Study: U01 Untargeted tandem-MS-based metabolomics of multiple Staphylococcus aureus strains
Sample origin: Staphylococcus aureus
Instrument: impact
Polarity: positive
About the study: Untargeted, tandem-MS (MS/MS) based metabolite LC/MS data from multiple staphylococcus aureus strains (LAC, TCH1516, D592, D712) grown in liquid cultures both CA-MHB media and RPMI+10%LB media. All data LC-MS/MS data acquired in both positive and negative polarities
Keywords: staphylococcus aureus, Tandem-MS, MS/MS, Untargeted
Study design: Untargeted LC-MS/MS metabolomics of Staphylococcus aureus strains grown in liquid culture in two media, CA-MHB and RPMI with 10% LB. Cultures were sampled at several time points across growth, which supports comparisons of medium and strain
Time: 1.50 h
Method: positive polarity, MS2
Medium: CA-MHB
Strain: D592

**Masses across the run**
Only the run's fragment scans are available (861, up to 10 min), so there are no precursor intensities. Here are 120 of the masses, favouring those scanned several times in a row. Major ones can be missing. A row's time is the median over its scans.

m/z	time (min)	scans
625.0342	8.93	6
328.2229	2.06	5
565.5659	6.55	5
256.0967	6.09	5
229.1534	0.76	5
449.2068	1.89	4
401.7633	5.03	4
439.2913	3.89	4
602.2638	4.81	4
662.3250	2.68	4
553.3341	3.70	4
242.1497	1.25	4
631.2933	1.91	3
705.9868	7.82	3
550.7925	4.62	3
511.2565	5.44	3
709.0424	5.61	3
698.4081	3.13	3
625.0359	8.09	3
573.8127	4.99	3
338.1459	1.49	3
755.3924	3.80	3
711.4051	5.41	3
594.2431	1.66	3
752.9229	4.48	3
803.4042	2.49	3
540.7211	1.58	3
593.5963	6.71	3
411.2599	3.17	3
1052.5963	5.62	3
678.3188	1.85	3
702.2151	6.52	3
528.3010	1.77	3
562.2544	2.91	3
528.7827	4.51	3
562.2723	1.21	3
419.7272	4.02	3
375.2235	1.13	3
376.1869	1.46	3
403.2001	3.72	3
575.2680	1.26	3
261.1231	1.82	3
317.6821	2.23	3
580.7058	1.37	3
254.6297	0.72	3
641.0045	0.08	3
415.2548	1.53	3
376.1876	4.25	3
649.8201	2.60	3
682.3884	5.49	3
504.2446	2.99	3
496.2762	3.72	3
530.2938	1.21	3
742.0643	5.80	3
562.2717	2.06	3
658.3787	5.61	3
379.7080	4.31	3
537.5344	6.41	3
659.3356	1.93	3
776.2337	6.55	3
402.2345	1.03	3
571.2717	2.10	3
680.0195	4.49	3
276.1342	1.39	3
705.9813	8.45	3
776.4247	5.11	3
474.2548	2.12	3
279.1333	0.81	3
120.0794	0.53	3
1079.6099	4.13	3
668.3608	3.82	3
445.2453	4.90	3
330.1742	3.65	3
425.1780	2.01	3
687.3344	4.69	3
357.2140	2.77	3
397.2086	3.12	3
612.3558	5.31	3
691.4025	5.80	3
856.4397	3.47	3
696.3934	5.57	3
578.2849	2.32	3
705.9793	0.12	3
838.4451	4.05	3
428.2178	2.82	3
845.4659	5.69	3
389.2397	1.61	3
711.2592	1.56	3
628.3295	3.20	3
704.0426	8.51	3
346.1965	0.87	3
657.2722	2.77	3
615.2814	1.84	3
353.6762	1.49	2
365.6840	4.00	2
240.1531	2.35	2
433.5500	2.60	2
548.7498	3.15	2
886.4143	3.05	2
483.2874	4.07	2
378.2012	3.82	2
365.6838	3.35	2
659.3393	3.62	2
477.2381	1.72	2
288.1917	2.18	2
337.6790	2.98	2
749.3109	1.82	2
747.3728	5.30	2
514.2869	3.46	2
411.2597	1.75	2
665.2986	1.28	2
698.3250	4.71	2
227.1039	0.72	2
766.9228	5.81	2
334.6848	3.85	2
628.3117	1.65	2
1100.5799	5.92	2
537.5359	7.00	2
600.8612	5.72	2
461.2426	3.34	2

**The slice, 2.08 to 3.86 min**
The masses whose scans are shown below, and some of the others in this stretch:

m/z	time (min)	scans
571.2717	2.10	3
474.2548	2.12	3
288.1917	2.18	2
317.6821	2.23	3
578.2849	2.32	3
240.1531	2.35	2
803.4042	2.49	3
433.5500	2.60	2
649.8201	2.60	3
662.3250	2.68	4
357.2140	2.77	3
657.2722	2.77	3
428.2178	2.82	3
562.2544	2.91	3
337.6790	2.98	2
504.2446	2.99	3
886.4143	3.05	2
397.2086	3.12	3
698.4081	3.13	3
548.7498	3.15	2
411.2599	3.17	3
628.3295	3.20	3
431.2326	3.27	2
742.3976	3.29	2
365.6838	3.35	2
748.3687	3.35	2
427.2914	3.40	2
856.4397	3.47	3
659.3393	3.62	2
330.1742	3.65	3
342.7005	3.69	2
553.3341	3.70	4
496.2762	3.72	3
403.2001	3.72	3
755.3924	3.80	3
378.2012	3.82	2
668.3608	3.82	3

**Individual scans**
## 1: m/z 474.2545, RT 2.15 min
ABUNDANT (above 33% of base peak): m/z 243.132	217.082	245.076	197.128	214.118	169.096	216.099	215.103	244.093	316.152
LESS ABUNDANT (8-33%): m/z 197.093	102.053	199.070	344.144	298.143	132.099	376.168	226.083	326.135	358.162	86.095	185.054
Ion C20H36N5O8+, likely [M+H]+ of C20H35N5O8; structure open. Confidence 0.94.
Peaks: 376.168 C15H26N3O8+ loss of C5H10N2; 316.152 C18H22NO4+; 298.143 C18H20NO3+; 245.076 C9H13N2O6+; 243.132 C11H19N2O4+; 214.118 C9H16N3O3+; 199.070 C8H11N2O4+; 197.128 C10H17N2O2+; 185.054 C7H9N2O4+; 169.096 C8H13N2O2+; 86.095 C5H12N+

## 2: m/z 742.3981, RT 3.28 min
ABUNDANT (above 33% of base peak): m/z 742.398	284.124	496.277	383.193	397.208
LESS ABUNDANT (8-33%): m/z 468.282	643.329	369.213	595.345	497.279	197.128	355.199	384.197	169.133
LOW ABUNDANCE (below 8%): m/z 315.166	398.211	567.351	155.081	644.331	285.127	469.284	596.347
[M+H]+ of C33H55N7O12; a weak lead is CCC(C)C(NC(=O)C(CCC(=O)O)NC(=O)CNC(=O)C1CCCN1C(=O)C(N)C(C)C)C(=O)NC(C(=O)NC(CCC(=O)O)C(=O)O)C(C)C or something close to it. Confidence 0.62.
Peaks: 742.398 C33H56N7O12+ (precursor); 643.329 C28H47N6O11+ loss of C5H9NO; 355.199 C21H27N2O3+; 197.128 C10H17N2O2+; 169.133 C9H17N2O+; 155.081 C7H11N2O2+

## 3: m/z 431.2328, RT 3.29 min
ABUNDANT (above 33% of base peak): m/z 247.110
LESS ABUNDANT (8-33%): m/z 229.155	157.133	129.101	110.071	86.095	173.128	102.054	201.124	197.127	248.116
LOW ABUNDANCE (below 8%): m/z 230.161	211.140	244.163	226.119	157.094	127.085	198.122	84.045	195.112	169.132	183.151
Ion C19H35N4O5S+, likely [M+H]+ of C19H34N4O5S; structure open. This scan alone may not settle the call. Confidence 0.87.
Peaks: 247.110 C10H19N2O3S+; 244.163 C11H22N3O3+; 211.140 C6H19N4O4+; 198.122 C9H16N3O2+; 197.127 C10H17N2O2+; 195.112 C10H15N2O2+; 173.128 C8H17N2O2+; 169.132 C9H17N2O+; 157.133 C8H17N2O+; 157.094 C7H13N2O2+; 129.101 C6H13N2O+; 127.085 C6H11N2O+; 110.071 C5H8N3+; 102.054 C4H8NO2+; 86.095 C5H12N+; 84.045 C4H6NO+
Possible structures for C19H34N4O5S [M+H]+ (probability): CCC(C)C(NC(=O)C(C)N)C(=O)N1CCCC1C(=O)NC(CCSC)C(=O)O (15%); CSCCC(NC(=O)C1CCCN1C(=O)C(CC(C)C)NC(=O)C(C)N)C(=O)O (6%); something else (79%)

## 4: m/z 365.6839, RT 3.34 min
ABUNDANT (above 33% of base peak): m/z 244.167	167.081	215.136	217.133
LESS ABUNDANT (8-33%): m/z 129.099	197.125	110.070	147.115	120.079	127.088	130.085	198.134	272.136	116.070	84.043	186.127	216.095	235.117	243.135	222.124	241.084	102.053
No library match. No formula scored well. By mass alone: 116.070 C5H10NO2+, 102.053 C4H8NO2+.

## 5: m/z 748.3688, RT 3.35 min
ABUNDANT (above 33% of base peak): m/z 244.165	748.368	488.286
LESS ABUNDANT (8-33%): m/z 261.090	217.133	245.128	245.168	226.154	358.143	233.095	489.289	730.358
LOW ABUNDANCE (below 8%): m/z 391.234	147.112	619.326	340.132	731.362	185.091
[M+H]+ of C35H53N7O9S; probably CSCCC(NC(=O)C(N)CCC(=O)O)C(=O)N1CCCC1C(=O)NC(Cc1ccccc1)C(=O)N1CCCC1C(=O)NC(CCCCN)C(=O)O or a near isomer. Confidence 0.76. Likely class: Polypeptides.
Peaks: 748.368 C35H54N7O9S+ (precursor); 730.358 C35H52N7O8S+ loss of H2O; 217.133 C13H17N2O+; 185.091 C8H13N2O3+; 147.112 C6H15N2O2+

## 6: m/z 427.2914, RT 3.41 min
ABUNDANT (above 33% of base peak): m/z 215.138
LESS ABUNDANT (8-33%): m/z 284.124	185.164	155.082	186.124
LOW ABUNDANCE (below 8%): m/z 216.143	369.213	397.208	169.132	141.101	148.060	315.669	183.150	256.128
Ion C21H39N4O5+, likely [M+H]+ of C21H38N4O5; structure open. Confidence 0.87. Likely class: Polypeptides.
Peaks: 369.213 C17H29N4O5+ loss of C4H10; 284.124 C12H18N3O5+; 256.128 C11H18N3O4+; 215.138 C10H19N2O3+; 185.164 C10H21N2O+; 169.132 C9H17N2O+; 155.082 C7H11N2O2+; 148.060 C5H10NO4+; 141.101 C7H13N2O+
Possible structures for C21H38N4O5 [M+H]+ (probability): CC(C)CC(NC(=O)C(N)C(C)C)C(=O)N1CCCC1C(=O)NC(C(=O)O)C(C)C (17%); CCC(C)C(NC(=O)C(N)C(C)C)C(=O)N1CCCC1C(=O)NC(C(=O)O)C(C)C (in silico) (9%); something else (74%)

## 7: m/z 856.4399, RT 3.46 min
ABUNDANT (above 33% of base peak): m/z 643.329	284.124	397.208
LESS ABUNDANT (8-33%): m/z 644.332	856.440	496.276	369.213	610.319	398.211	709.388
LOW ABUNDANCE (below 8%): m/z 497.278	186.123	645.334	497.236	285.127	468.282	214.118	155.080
Ion C37H62N9O14+, likely [M+H]+ of C37H61N9O14; structure open. Confidence 0.85.
Peaks: 856.440 C37H62N9O14+ (precursor); 214.118 C9H16N3O3+; 186.123 C8H16N3O2+; 155.080 C7H11N2O2+
Possible structures for C37H61N9O14 [M+H]+ (probability): CCC(C)C(NC(=O)C(CCC(=O)O)NC(=O)CNC(=O)C1CCCN1C(=O)C(NC(=O)C(N)CC(N)=O)C(C)C)C(=O)NC(C(=O)NC(CCC(=O)O)C(=O)O)C(C)C (in silico) (7%); CC(C)CC(NC(=O)C(CCC(=O)O)NC(=O)CNC(=O)C1CCCN1C(=O)C(NC(=O)C(N)CC(N)=O)C(C)C)C(=O)NC(C(=O)NC(CCC(=O)O)C(=O)O)C(C)C (in silico) (4%); something else (89%)

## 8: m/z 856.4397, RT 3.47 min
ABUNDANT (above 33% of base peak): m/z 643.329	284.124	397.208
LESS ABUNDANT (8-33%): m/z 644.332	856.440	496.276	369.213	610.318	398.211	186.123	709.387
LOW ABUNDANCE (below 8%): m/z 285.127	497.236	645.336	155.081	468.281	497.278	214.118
Ion C37H62N9O14+, likely [M+H]+ of C37H61N9O14; structure open. Confidence 0.85. Likely class: Carboxylic acids and derivatives.
Peaks: 856.440 C37H62N9O14+ (precursor); 186.123 C8H16N3O2+; 155.081 C7H11N2O2+
Possible structures for C37H61N9O14 [M+H]+ (probability): CCC(C)C(NC(=O)C(CCC(=O)O)NC(=O)CNC(=O)C1CCCN1C(=O)C(NC(=O)C(N)CC(N)=O)C(C)C)C(=O)NC(C(=O)NC(CCC(=O)O)C(=O)O)C(C)C (in silico) (7%); CC(C)CC(NC(=O)C(CCC(=O)O)NC(=O)CNC(=O)C1CCCN1C(=O)C(NC(=O)C(N)CC(N)=O)C(C)C)C(=O)NC(C(=O)NC(CCC(=O)O)C(=O)O)C(C)C (in silico) (4%); something else (89%)

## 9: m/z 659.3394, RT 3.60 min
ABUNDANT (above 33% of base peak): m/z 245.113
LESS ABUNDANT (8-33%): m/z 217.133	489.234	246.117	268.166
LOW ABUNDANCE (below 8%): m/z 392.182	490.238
[M+H]+ of C32H46N6O9; probably CC(NC(=O)C(N)C(C)C)C(=O)N1CCCC1C(=O)NC(Cc1ccccc1)C(=O)N1CCCC1C(=O)NC(CCC(=O)O)C(=O)O or a near isomer. Confidence 0.80. Likely class: Carboxylic acids and derivatives.
Peaks: 217.133 C13H17N2O+

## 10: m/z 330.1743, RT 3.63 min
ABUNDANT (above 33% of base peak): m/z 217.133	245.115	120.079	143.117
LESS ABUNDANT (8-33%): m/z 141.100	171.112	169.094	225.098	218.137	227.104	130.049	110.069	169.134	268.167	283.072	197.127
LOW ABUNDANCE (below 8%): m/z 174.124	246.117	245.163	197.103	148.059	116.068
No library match. No formula scored well. By mass alone: 130.049 C5H8NO3+.

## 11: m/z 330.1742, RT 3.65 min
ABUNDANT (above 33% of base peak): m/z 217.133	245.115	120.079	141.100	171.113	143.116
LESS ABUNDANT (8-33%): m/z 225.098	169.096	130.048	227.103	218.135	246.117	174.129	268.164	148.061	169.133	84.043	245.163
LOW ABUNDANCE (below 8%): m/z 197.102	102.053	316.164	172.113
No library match. No formula scored well. By mass alone: 102.053 C4H8NO2+.

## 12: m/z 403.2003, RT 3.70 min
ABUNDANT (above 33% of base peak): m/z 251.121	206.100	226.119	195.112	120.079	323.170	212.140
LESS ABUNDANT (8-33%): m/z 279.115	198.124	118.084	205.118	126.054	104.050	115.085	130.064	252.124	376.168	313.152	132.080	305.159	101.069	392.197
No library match. No formula scored well. By mass alone: 132.080 C9H10N+, 118.084 C5H12NO2+, 115.085 C5H11N2O+, 101.069 C4H9N2O+.

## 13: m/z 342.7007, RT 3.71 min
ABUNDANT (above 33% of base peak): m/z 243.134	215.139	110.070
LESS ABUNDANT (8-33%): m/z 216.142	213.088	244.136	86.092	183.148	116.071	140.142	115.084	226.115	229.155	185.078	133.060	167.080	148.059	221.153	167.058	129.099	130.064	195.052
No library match. No formula scored well. By mass alone: 140.142 C9H18N+, 116.071 C5H10NO2+, 115.084 C5H11N2O+.

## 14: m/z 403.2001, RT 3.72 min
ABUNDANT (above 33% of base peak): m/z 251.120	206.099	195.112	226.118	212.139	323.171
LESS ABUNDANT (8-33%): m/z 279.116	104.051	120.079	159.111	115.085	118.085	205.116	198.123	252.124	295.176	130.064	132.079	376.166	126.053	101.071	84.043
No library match. No formula scored well. By mass alone: 130.064 C9H8N+, 118.085 C5H12NO2+, 115.085 C5H11N2O+, 101.071 C4H9N2O+.

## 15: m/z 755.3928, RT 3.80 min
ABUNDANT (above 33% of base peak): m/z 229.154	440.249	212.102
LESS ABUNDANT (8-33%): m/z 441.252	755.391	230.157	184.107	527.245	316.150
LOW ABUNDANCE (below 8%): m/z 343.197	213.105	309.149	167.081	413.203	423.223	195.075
Ion C33H55N8O12+, likely [M+H]+ of C33H54N8O12; structure open. Confidence 0.86.
Peaks: 755.391 C33H55N8O12+ (precursor); 229.154 C11H21N2O3+; 212.102 C9H14N3O3+; 195.075 C9H11N2O3+; 184.107 C8H14N3O2+; 167.081 C8H11N2O2+

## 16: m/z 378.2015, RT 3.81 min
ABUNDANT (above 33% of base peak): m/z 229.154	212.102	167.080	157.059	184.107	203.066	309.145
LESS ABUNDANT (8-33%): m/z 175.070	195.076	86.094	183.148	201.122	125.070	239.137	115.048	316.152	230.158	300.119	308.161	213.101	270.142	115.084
Reads as magnesium adduct ion (MgC18H30N2O5+). Confidence 0.60.

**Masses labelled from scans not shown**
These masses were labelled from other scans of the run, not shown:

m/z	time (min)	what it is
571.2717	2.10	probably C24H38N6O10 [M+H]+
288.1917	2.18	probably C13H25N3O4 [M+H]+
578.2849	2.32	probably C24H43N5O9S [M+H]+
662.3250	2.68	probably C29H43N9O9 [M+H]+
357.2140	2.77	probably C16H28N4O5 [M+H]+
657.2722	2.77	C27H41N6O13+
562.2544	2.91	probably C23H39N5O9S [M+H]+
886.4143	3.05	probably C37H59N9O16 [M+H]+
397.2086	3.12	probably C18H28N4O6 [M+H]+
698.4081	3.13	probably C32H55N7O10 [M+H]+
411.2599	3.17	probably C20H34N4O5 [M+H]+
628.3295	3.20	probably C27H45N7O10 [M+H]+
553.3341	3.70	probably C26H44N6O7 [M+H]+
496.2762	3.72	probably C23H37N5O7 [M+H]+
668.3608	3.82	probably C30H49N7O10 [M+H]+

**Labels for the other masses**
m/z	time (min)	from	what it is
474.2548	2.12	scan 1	probably C20H35N5O8 [M+H]+
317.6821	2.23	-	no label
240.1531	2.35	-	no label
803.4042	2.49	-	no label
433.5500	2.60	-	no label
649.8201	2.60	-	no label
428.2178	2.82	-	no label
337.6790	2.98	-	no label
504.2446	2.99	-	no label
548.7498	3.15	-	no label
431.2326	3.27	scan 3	probably C19H34N4O5S [M+H]+
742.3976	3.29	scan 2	tentatively CCC(C)C(NC(=O)C(CCC(=O)O)NC(=O)CNC(=O)C1CCCN1C(=O)C(N)C(C)C)C(=O)NC(C(=O)NC(CCC(=O)O)C(=O)O)C(C)C or an isomer, C33H55N7O12 [M+H]+
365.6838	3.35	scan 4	no label
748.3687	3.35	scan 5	likely CSCCC(NC(=O)C(N)CCC(=O)O)C(=O)N1CCCC1C(=O)NC(Cc1ccccc1)C(=O)N1CCCC1C(=O)NC(CCCCN)C(=O)O or an isomer, C35H53N7O9S [M+H]+
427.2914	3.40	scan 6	probably C21H38N4O5 [M+H]+
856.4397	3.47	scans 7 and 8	probably C37H61N9O14 [M+H]+
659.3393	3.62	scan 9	likely CC(NC(=O)C(N)C(C)C)C(=O)N1CCCC1C(=O)NC(Cc1ccccc1)C(=O)N1CCCC1C(=O)NC(CCC(=O)O)C(=O)O or an isomer, C32H46N6O9 [M+H]+
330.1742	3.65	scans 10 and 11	no label
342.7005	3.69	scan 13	no label
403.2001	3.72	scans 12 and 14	no label
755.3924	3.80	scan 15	probably C33H54N8O12 [M+H]+
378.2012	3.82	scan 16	probably a magnesium adduct ion